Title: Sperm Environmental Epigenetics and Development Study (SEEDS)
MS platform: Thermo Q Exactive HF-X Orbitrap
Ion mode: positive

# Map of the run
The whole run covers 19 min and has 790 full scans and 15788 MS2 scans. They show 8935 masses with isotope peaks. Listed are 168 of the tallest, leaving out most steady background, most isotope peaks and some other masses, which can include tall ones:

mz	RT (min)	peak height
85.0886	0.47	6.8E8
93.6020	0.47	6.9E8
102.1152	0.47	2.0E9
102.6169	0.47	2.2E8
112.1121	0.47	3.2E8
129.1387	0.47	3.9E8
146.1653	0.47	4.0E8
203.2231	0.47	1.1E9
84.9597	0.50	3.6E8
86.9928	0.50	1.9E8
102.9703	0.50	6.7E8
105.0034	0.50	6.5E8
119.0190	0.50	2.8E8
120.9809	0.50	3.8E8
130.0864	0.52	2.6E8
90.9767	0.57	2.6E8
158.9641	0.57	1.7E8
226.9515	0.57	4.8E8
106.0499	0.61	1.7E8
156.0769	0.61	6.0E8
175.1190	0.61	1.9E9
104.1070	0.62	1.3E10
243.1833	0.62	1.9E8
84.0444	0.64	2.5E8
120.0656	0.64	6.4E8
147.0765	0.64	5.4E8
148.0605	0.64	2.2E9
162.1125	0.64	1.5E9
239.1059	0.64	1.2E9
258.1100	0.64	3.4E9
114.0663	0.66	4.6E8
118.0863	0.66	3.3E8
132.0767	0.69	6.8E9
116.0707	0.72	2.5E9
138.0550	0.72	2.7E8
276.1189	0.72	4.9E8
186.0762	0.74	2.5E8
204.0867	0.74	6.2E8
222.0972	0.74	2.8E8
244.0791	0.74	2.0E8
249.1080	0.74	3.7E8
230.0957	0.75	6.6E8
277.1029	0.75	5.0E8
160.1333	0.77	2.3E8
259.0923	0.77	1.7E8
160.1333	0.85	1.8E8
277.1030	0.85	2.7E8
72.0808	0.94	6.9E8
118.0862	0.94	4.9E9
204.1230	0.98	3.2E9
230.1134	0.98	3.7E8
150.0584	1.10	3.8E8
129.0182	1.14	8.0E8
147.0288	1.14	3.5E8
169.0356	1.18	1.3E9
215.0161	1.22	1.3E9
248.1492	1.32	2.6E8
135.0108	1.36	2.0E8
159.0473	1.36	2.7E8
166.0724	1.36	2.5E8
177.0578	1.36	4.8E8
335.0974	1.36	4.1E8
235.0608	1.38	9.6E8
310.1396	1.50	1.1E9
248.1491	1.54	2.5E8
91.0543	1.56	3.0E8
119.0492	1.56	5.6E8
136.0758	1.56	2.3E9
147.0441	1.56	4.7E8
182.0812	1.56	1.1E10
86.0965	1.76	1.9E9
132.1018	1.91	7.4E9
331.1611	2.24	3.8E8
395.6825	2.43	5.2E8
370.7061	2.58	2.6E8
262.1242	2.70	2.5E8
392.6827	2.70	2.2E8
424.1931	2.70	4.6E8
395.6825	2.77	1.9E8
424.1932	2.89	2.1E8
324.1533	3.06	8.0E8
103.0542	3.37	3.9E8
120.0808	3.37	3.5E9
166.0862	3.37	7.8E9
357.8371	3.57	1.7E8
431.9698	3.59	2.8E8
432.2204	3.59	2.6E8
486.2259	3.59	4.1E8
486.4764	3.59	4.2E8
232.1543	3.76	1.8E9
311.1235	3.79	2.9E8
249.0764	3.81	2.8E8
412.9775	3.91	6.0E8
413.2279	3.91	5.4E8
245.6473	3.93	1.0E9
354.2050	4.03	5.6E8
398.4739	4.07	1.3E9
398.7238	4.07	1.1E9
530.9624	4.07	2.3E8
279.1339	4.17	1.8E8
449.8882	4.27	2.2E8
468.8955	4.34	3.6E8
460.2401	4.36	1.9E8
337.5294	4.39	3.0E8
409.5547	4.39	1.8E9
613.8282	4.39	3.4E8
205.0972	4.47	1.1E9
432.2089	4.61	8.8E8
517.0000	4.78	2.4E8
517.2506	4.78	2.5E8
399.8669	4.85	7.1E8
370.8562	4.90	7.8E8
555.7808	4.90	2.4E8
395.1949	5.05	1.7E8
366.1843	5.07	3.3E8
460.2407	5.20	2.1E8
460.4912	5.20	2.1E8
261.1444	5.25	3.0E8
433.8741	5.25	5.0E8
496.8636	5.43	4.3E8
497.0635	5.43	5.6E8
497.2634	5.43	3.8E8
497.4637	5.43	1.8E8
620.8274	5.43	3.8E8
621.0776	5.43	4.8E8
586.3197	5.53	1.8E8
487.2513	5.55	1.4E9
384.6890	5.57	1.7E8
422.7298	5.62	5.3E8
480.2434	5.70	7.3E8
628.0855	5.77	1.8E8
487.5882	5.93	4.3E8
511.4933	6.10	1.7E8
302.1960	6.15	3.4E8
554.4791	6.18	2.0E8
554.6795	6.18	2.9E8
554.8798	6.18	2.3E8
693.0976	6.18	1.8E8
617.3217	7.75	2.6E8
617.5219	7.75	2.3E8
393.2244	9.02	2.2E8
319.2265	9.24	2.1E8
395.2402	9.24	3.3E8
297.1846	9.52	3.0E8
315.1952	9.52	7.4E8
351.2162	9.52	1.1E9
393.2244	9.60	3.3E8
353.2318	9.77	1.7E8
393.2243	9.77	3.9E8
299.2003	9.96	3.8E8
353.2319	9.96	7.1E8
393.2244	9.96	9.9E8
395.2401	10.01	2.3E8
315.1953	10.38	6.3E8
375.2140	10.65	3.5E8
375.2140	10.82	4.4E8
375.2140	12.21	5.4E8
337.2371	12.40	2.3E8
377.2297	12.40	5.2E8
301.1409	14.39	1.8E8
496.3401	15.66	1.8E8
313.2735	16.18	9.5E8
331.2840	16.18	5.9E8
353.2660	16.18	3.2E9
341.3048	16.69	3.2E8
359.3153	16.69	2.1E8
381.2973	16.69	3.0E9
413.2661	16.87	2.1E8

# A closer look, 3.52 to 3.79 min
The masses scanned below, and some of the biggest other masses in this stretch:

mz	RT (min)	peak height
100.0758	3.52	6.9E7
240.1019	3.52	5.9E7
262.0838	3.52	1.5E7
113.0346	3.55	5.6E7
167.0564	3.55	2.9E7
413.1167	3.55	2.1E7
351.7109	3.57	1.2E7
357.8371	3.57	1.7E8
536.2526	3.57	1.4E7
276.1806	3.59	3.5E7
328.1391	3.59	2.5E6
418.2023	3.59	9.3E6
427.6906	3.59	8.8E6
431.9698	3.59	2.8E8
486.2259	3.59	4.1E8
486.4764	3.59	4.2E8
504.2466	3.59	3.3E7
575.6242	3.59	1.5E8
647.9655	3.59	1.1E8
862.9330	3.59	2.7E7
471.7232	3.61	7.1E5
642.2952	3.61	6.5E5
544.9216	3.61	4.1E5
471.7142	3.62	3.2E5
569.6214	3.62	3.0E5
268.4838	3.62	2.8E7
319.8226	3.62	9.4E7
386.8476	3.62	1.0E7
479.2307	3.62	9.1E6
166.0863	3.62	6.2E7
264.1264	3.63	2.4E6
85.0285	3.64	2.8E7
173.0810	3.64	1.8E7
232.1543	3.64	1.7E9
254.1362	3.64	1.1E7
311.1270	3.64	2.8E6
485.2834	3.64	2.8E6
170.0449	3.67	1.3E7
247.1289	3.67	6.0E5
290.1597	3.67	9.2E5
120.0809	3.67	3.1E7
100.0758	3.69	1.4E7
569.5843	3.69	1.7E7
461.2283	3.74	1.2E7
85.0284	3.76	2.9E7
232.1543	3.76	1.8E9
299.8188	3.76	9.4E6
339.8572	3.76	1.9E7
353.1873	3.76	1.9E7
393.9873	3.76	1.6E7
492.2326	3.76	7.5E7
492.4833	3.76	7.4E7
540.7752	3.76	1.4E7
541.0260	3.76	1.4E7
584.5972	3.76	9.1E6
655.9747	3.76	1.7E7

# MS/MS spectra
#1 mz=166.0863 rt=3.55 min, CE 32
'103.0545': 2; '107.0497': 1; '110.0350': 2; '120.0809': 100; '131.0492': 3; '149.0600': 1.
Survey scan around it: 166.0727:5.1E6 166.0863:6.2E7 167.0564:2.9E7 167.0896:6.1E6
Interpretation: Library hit: Phenylalanine; C9H11NO2; [M+H]+; NC(Cc1ccccc1)C(=O)O. (Carboxylic acids and derivatives).
Peak assignments:
- 103.0545 C8H7+ loss of CH5NO2
- 107.0497 C7H7O+ loss of C2H5NO
- 120.0809 C8H10N+ loss of CH2O2
- 131.0492 C9H7O+ loss of H2O + NH3
- 149.0600 C9H9O2+ loss of NH3

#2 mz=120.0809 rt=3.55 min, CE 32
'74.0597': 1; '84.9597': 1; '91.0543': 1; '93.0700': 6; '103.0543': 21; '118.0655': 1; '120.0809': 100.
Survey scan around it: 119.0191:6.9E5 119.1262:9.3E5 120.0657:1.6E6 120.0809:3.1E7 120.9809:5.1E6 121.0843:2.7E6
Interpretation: Composition C8H10N+; not identified further. Possibly formed in the source.
Peak assignments:
- 91.0543 C7H7+ loss of CH3N
- 93.0700 C7H9+ loss of HCN
- 103.0543 C8H7+ loss of NH3
- 120.0809 C8H10N+ precursor

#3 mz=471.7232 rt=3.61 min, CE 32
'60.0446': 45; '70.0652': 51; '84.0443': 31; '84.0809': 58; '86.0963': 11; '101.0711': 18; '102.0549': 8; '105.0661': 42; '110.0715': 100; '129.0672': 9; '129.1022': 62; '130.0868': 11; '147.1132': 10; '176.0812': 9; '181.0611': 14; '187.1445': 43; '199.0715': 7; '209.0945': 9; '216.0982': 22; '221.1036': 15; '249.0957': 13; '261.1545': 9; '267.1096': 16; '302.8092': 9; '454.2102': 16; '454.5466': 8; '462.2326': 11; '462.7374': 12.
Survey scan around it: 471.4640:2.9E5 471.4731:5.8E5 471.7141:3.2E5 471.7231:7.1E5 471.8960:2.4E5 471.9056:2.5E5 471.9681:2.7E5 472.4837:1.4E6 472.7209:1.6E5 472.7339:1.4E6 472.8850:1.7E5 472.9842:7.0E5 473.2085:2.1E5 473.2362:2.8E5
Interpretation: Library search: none. Formula: undetermined. Low-mass fragments fit 147.1132 C6H15N2O2+, 130.0868 C6H12NO2+, 129.1022 C6H13N2O+, 110.0715 C5H8N3+, 105.0661 C3H9N2O2+, 102.0549 C4H8NO2+, 101.0711 C4H9N2O+, 86.0963 C5H12N+, 84.0809 C5H10N+, 84.0443 C4H6NO+, 70.0652 C4H8N+, 60.0446 C2H6NO+. Commonly read as 110.0715 (histidine immonium), 84.0809 (lysine or pipecolate immonium), 84.0443 (glutamate or glutamine fragment), though other structures fit. The spectrum may be mixed.

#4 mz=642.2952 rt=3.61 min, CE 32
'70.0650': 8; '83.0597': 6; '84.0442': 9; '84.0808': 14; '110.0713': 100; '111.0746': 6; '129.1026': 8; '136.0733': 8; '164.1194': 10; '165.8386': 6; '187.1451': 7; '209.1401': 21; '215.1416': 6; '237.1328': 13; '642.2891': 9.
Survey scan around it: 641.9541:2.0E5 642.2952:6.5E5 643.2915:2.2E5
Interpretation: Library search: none. Formula: undetermined. Low-mass fragments fit 129.1026 C6H13N2O+, 110.0713 C5H8N3+, 84.0808 C5H10N+, 84.0442 C4H6NO+, 70.0650 C4H8N+. Commonly read as 110.0713 (histidine immonium), though other structures fit.

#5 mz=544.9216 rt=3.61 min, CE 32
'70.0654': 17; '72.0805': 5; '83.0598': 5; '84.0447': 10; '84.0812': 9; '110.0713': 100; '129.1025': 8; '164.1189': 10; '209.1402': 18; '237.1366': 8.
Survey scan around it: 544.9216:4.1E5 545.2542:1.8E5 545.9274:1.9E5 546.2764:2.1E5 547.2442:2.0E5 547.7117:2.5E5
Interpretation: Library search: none. Formula: undetermined. Low-mass fragments fit 129.1025 C6H13N2O+, 110.0713 C5H8N3+, 84.0812 C5H10N+, 84.0447 C4H6NO+, 72.0805 C4H10N+, 70.0654 C4H8N+. Commonly read as 110.0713 (histidine immonium), 70.0654 (proline immonium), though other structures fit.

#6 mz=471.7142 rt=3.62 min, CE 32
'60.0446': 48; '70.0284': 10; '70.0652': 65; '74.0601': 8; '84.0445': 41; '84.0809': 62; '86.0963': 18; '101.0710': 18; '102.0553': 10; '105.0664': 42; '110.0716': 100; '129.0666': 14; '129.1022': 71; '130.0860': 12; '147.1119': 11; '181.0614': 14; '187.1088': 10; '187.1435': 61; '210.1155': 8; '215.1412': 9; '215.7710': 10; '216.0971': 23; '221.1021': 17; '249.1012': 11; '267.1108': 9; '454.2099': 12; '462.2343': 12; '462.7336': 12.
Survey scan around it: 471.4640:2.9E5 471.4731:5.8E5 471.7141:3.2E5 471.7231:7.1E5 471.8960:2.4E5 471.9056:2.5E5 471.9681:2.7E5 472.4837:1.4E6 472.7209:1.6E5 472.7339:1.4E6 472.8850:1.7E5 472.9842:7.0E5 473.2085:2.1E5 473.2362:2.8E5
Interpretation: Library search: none. Formula: undetermined. Low-mass fragments fit 130.0860 C6H12NO2+, 129.1022 C6H13N2O+, 110.0716 C5H8N3+, 105.0664 C3H9N2O2+, 102.0553 C4H8NO2+, 101.0710 C4H9N2O+, 86.0963 C5H12N+, 84.0809 C5H10N+, 84.0445 C4H6NO+, 74.0601 C3H8NO+, 70.0652 C4H8N+, 70.0284 C3H4NO+, 60.0446 C2H6NO+. Commonly read as 110.0716 (histidine immonium), 86.0963 (leucine or isoleucine immonium), 84.0809 (lysine or pipecolate immonium), though other structures fit. The spectrum may be mixed.

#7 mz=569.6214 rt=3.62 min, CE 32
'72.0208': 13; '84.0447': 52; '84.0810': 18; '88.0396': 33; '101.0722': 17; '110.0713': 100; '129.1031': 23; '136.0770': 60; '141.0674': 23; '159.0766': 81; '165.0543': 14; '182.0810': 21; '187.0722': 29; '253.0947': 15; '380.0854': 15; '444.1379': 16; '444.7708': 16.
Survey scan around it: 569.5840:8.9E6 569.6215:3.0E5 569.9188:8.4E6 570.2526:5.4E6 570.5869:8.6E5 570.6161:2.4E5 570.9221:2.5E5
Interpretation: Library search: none. Formula: undetermined. Low-mass fragments fit 159.0766 C6H11N2O3+, 110.0713 C5H8N3+, 88.0396 C3H6NO2+, 84.0810 C5H10N+, 84.0447 C4H6NO+. Commonly read as 110.0713 (histidine immonium), 84.0810 (lysine or pipecolate immonium), 84.0447 (glutamate or glutamine fragment), though other structures fit. The spectrum may be mixed.

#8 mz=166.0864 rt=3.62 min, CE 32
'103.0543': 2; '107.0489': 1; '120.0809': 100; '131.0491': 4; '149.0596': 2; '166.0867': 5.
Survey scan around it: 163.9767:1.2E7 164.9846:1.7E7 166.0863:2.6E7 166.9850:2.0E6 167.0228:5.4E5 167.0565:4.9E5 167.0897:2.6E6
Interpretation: Neutral formula C9H11NO2 ([M+H]+); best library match Phenylalanine, SMILES NC(Cc1ccccc1)C(=O)O. Belongs to Carboxylic acids and derivatives.
Peak assignments:
- 103.0543 C8H7+ loss of CH5NO2
- 107.0489 C7H7O+ loss of C2H5NO
- 120.0809 C8H10N+ loss of CH2O2
- 131.0491 C9H7O+ loss of H2O + NH3
- 149.0596 C9H9O2+ loss of NH3
- 166.0867 C9H12NO2+ precursor

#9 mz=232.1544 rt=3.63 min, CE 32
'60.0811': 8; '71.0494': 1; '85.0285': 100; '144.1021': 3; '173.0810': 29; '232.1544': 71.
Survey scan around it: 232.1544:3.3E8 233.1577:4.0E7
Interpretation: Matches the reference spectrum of CAR 4:0: C11H22NO4, ion [M]+. Belongs to acylcarnitine.
Peak assignments:
- 60.0811 C3H10N+ loss of C8H12O4
- 71.0494 C4H7O+ loss of C7H15NO3
- 85.0285 C4H5O2+ loss of C7H17NO2
- 144.1021 C7H14NO2+ loss of C4H8O2
- 173.0810 C8H13O4+ loss of C3H9N
- 232.1544 C11H22NO4+ precursor

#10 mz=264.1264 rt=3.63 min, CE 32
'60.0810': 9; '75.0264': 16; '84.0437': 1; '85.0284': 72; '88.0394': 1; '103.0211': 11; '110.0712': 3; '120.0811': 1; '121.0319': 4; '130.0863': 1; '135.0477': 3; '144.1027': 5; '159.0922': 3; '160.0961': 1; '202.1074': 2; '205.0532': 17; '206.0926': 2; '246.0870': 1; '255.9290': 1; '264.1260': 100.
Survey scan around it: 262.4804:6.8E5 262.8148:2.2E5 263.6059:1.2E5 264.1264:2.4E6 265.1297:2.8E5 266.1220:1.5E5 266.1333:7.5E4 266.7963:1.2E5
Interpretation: Composition C11H22NO4S+; not identified further. Class: Fatty Acyls.
Peak assignments:
- 60.0810 C3H10N+
- 75.0264 C3H7S+ loss of C8H15NO4
- 85.0284 C4H5O2+ loss of C7H17NO2S
- 103.0211 C4H7OS+ loss of C7H15NO3
- 121.0319 C4H9O2S+ loss of C7H13NO2
- 144.1027 C7H14NO2+ loss of C4H8O2S
- 205.0532 C8H13O4S+ loss of C3H9N
- 264.1260 C11H22NO4S+ precursor

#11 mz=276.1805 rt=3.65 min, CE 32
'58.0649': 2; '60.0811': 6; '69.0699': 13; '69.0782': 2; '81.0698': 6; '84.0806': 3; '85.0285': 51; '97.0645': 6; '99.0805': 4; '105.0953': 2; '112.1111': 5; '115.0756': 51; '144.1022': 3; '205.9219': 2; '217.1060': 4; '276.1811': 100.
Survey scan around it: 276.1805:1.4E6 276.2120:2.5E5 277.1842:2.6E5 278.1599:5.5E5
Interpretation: [M+H]+ of CAR 6:0;O, C13H25NO5 (rule-based lipid annotation).
Peak assignments:
- 60.0811 C3H10N+
- 69.0699 C5H9+
- 81.0698 C6H9+ loss of C7H17NO5
- 84.0806 C5H10N+ loss of C8H16O5
- 85.0285 C4H5O2+ loss of C9H21NO3
- 97.0645 C6H9O+ loss of C7H17NO4
- 99.0805 C6H11O+ loss of C7H15NO4
- 115.0756 C6H11O2+ loss of C7H15NO3
- 144.1022 C7H14NO2+ loss of C6H12O3
- 276.1811 C13H26NO5+ precursor

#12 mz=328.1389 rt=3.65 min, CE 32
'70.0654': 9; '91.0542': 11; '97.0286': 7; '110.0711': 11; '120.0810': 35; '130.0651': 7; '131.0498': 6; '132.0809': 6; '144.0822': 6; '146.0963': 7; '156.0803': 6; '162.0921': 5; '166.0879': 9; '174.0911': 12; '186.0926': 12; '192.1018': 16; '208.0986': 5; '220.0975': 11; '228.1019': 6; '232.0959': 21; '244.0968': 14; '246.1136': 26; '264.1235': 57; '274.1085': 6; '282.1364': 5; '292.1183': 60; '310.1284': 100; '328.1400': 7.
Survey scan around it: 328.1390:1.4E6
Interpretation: Likely formula C15H21NO7 ([M+H]+, ion C15H22NO7+). Class: Carboxylic acids and derivatives.
Chance of each structure for C15H21NO7 [M+H]+:
- 0.31 O=CC(NC(Cc1ccccc1)C(=O)O)C(O)C(O)C(O)CO
- 0.06 2-amino-4,6,7,8,9-pentahydroxy-1-phenylnonane-3,5-dione, NC(Cc1ccccc1)C(=O)C(O)C(=O)C(O)C(O)C(O)CO
- 0.03 NC(Cc1ccccc1)C(=O)OC(C=O)C(O)C(O)C(O)CO
- 0.60 not listed
Peak assignments:
- 70.0654 C4H8N+
- 91.0542 C7H7+
- 97.0286 C5H5O2+
- 120.0810 C8H10N+
- 130.0651 C9H8N+ loss of C6H14O7
- 131.0498 C9H7O+ loss of C6H15NO6
- 132.0809 C9H10N+ loss of C6H12O7
- 146.0963 C10H12N+ loss of C5H10O7
- 156.0803 C11H10N+
- 162.0921 C10H12NO+ loss of C5H10O6
- 174.0911 C11H12NO+ loss of C4H10O6
- 192.1018 C11H14NO2+ loss of C4H8O5
- 220.0975 C12H14NO3+ loss of C3H8O4
- 228.1019 C14H14NO2+
- 244.0968 C14H14NO3+
- 246.1136 C14H16NO3+
- 264.1235 C14H18NO4+ loss of CH2O2 + H2O
- 274.1085 C15H16NO4+ loss of 3 H2O
- 292.1183 C15H18NO5+ loss of 2 H2O
- 310.1284 C15H20NO6+ loss of H2O
- 328.1400 C15H22NO7+ precursor

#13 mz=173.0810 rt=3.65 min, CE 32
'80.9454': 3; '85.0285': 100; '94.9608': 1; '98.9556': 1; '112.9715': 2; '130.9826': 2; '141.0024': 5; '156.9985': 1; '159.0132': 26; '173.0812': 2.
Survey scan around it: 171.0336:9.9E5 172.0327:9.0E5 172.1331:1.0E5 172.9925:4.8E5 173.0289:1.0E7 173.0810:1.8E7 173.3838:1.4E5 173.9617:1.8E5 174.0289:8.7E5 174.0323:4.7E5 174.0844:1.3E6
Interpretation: Elutes with scan 9, whose fragments include this mass, so it may be a piece formed before the scan. Going by this scan only: Composition C8H13O4+; not identified further. Possibly formed in the source.
Peak assignments:
- 85.0285 C4H5O2+ loss of C4H8O2
- 173.0812 C8H13O4+ precursor

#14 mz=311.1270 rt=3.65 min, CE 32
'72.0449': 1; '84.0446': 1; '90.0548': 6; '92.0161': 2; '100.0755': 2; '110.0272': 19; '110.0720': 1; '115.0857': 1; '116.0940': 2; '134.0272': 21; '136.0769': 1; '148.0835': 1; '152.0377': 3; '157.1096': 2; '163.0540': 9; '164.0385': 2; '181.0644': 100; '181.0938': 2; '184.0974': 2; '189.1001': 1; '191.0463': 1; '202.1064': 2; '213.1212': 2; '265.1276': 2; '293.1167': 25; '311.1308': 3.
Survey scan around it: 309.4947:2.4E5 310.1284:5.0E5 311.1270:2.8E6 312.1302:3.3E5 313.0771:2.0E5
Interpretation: Likely formula C11H22N2O6S ([M+H]+, ion C11H23N2O6S+). Class: Carboxylic acids and derivatives.
Chance of each structure for C11H22N2O6S [M+H]+:
- 0.20 CC(C)(CO)C(O)C(=O)NCCC(=O)NCCS(=O)O (in silico)
- 0.80 not listed
Peak assignments:
- 90.0548 C3H8NO2+
- 110.0272 C2H8NO2S+
- 134.0272 C4H8NO2S+ loss of C7H15NO4
- 163.0540 C5H11N2O2S+ loss of C6H12O4
- 181.0644 C5H13N2O3S+ loss of C6H10O3
- 293.1167 C11H21N2O5S+ loss of H2O
- 311.1308 C11H23N2O6S+ precursor

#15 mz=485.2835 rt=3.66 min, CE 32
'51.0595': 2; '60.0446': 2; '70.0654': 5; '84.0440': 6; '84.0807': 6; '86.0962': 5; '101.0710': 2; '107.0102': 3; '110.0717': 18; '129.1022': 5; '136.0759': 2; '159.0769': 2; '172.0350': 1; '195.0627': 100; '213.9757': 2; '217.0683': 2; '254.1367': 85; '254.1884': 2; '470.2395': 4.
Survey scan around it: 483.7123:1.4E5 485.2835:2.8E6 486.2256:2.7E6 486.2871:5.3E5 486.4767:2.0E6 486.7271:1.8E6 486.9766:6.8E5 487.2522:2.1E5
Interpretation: Composition C22H42N2NaO8+; not identified further. Class: Fatty Acyls.
Peak assignments:
- 70.0654 C4H8N+
- 84.0440 C4H6NO+
- 84.0807 C5H10N+
- 86.0962 C5H12N+
- 129.1022 C6H13N2O+
- 195.0627 C8H12NaO4+
- 254.1367 C11H21NNaO4+

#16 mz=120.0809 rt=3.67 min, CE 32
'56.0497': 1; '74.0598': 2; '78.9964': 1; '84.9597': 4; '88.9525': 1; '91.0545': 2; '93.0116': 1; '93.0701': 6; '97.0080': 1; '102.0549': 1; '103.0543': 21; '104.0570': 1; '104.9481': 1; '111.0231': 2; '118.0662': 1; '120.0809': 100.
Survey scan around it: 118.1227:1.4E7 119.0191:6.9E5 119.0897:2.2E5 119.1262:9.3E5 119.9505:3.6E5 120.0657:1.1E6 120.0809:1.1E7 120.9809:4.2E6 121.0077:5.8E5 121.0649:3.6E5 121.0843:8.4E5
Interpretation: Composition C8H10N+; not identified further. Class: Organonitrogen compounds. Possibly formed in the source.
Peak assignments:
- 56.0497 C3H6N+ loss of C5H4
- 91.0545 C7H7+ loss of CH3N
- 93.0701 C7H9+ loss of HCN
- 103.0543 C8H7+ loss of NH3
- 120.0809 C8H10N+ precursor

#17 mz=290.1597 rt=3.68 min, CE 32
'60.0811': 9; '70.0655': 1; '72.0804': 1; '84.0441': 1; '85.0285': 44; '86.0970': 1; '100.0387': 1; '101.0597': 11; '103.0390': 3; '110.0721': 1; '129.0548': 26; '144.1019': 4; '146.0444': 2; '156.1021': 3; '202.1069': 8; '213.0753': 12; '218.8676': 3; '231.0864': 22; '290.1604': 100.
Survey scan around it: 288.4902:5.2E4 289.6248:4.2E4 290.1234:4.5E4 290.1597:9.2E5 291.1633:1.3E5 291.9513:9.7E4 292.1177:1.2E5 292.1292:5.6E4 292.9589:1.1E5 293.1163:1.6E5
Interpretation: Fragments are those of a acylcarnitine. Mass fits CAR 6:1;O2, C13H23NO6, as [M+H]+. Only the carbons, unsaturation and extra oxygens of the chain are known.
Peak assignments:
- 60.0811 C3H10N+
- 85.0285 C4H5O2+
- 101.0597 C5H9O2+ loss of C8H15NO4
- 103.0390 C4H7O3+ loss of C9H17NO3
- 129.0548 C6H9O3+ loss of C7H15NO3
- 144.1019 C7H14NO2+ loss of C6H10O4
- 156.1021 C8H14NO2+ loss of C5H10O4
- 202.1069 C9H16NO4+ loss of C4H8O2
- 213.0753 C10H13O5+
- 231.0864 C10H15O6+ loss of C3H9N
- 290.1604 C13H24NO6+ precursor

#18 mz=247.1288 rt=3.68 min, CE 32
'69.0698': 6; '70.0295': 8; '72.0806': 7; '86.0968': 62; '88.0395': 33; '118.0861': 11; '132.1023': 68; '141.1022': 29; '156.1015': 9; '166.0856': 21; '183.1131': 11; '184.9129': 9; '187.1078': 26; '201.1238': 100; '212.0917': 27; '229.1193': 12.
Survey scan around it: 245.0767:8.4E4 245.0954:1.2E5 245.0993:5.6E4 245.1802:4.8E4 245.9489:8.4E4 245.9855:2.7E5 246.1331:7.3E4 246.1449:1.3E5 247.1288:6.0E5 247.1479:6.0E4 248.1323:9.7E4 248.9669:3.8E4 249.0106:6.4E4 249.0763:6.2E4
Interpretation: [M+H]+ of C10H18N2O5. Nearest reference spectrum aspartylleucine, C(=O)(O)C(CC(C)C)NC(=O)C(N)CC(=O)O; the fit is partial, so an isomer is as likely. (Organic acids and derivatives / Carboxylic acids and derivatives).
Peak assignments:
- 69.0698 C5H9+ loss of C5H10N2O5
- 70.0295 C3H4NO+ loss of C7H15NO4
- 72.0806 C4H10N+ loss of C6H9NO5
- 86.0968 C5H12N+ loss of C5H7NO5
- 88.0395 C3H6NO2+ loss of C7H13NO3
- 132.1023 C6H14NO2+ loss of C4H5NO3
- 141.1022 C7H13N2O+ loss of C3H6O4
- 156.1015 C8H14NO2+ loss of C2H5NO3
- 166.0856 C9H12NO2+
- 183.1131 C9H15N2O2+ loss of CH2O2 + H2O
- 187.1078 C8H15N2O3+ loss of C2H4O2
- 201.1238 C9H17N2O3+ loss of CH2O2
- 212.0917 C10H14NO4+ loss of H2O + NH3
- 229.1193 C10H17N2O4+ loss of H2O

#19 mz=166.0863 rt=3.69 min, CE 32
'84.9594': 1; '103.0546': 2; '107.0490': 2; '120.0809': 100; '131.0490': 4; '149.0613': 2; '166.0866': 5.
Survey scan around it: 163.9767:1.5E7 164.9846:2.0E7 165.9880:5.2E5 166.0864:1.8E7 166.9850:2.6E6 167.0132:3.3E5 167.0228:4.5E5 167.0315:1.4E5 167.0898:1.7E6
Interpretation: C9H11NO2, seen as [M+H]+. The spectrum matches Phenylalanine, NC(Cc1ccccc1)C(=O)O (MSI level 2). (Carboxylic acids and derivatives).
Peak assignments:
- 103.0546 C8H7+ loss of CH5NO2
- 107.0490 C7H7O+ loss of C2H5NO
- 120.0809 C8H10N+ loss of CH2O2
- 131.0490 C9H7O+ loss of H2O + NH3
- 166.0866 C9H12NO2+ precursor

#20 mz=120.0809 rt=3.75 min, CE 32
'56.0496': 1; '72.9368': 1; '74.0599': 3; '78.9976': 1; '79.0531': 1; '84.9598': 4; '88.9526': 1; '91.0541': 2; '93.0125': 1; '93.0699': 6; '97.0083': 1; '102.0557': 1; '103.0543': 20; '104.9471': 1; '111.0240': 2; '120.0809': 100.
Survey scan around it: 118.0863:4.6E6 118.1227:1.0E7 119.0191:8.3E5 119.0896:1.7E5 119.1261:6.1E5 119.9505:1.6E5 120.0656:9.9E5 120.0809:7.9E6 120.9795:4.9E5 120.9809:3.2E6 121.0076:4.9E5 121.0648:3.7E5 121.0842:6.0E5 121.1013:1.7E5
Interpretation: Composition C8H10N+; not identified further. Possibly formed in the source.
Peak assignments:
- 56.0496 C3H6N+ loss of C5H4
- 91.0541 C7H7+ loss of CH3N
- 93.0699 C7H9+ loss of HCN
- 103.0543 C8H7+ loss of NH3
- 120.0809 C8H10N+ precursor

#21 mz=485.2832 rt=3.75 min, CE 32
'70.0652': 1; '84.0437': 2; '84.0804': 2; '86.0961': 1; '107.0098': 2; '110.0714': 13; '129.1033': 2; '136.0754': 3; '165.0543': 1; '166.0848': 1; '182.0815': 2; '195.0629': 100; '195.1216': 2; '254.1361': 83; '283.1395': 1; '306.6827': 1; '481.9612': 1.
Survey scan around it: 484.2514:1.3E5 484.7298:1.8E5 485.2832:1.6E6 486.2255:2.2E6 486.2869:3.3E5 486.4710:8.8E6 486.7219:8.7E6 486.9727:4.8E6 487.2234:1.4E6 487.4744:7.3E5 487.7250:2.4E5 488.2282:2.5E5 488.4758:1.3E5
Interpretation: Composition C22H42N2NaO8+; not identified further. Class: Fatty Acyls.
Peak assignments:
- 195.0629 C8H12NaO4+
- 254.1361 C11H21NNaO4+

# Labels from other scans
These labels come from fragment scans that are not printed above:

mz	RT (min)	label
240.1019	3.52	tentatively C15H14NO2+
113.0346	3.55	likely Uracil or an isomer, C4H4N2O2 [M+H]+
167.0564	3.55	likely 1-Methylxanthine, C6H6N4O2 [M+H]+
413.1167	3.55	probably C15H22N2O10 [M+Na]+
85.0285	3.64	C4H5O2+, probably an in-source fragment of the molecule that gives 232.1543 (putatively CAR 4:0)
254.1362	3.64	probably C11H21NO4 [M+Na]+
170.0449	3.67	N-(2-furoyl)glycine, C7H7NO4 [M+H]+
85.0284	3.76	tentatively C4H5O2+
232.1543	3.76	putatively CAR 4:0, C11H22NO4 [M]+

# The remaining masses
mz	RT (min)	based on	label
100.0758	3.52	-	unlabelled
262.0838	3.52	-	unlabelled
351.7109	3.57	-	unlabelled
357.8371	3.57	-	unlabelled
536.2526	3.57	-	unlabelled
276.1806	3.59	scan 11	CAR 6:0;O, C13H25NO5 [M+H]+
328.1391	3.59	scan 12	probably C15H21NO7 [M+H]+
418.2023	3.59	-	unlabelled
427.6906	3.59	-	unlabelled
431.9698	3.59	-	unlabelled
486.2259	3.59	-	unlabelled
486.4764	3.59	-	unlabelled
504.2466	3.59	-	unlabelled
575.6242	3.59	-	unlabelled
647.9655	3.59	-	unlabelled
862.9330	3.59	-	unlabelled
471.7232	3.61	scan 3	unlabelled
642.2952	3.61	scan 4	unlabelled
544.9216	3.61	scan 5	unlabelled
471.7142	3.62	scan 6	unlabelled
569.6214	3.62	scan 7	unlabelled
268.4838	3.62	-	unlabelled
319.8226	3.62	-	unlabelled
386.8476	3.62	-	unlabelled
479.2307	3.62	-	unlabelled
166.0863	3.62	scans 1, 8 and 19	putatively Phenylalanine, C9H11NO2 [M+H]+
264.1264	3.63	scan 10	C11H22NO4S+
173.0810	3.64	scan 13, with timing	C8H13O4+, probably an in-source fragment of the molecule that gives 232.1543 (putatively CAR 4:0)
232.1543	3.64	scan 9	putatively CAR 4:0, C11H22NO4 [M]+
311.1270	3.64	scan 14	probably C11H22N2O6S [M+H]+
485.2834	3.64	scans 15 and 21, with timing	probably [2M+Na]+ of the molecule that gives 254.1362 (C11H21NO4)
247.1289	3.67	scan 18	tentatively aspartylleucine or an isomer, C10H18N2O5 [M+H]+
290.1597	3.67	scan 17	CAR 6:1;O2, C13H23NO6 [M+H]+
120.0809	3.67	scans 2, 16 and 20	C8H10N+
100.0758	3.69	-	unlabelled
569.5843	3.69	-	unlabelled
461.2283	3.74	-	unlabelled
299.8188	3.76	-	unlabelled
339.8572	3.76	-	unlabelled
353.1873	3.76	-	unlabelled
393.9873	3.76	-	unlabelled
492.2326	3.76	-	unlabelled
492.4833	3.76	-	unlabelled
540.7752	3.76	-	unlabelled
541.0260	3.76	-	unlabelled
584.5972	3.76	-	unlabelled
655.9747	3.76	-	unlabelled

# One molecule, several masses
- At 3.64 min, 3 masses probably come from one molecule, putatively CAR 4:0 (C11H22NO4): 232.1543 [M]+, 85.0285 fragment and 173.0810 fragment.
- At 3.64 min, 2 masses probably come from one molecule, C11H21NO4: 254.1362 [M+Na]+ and 485.2834 [2M+Na]+.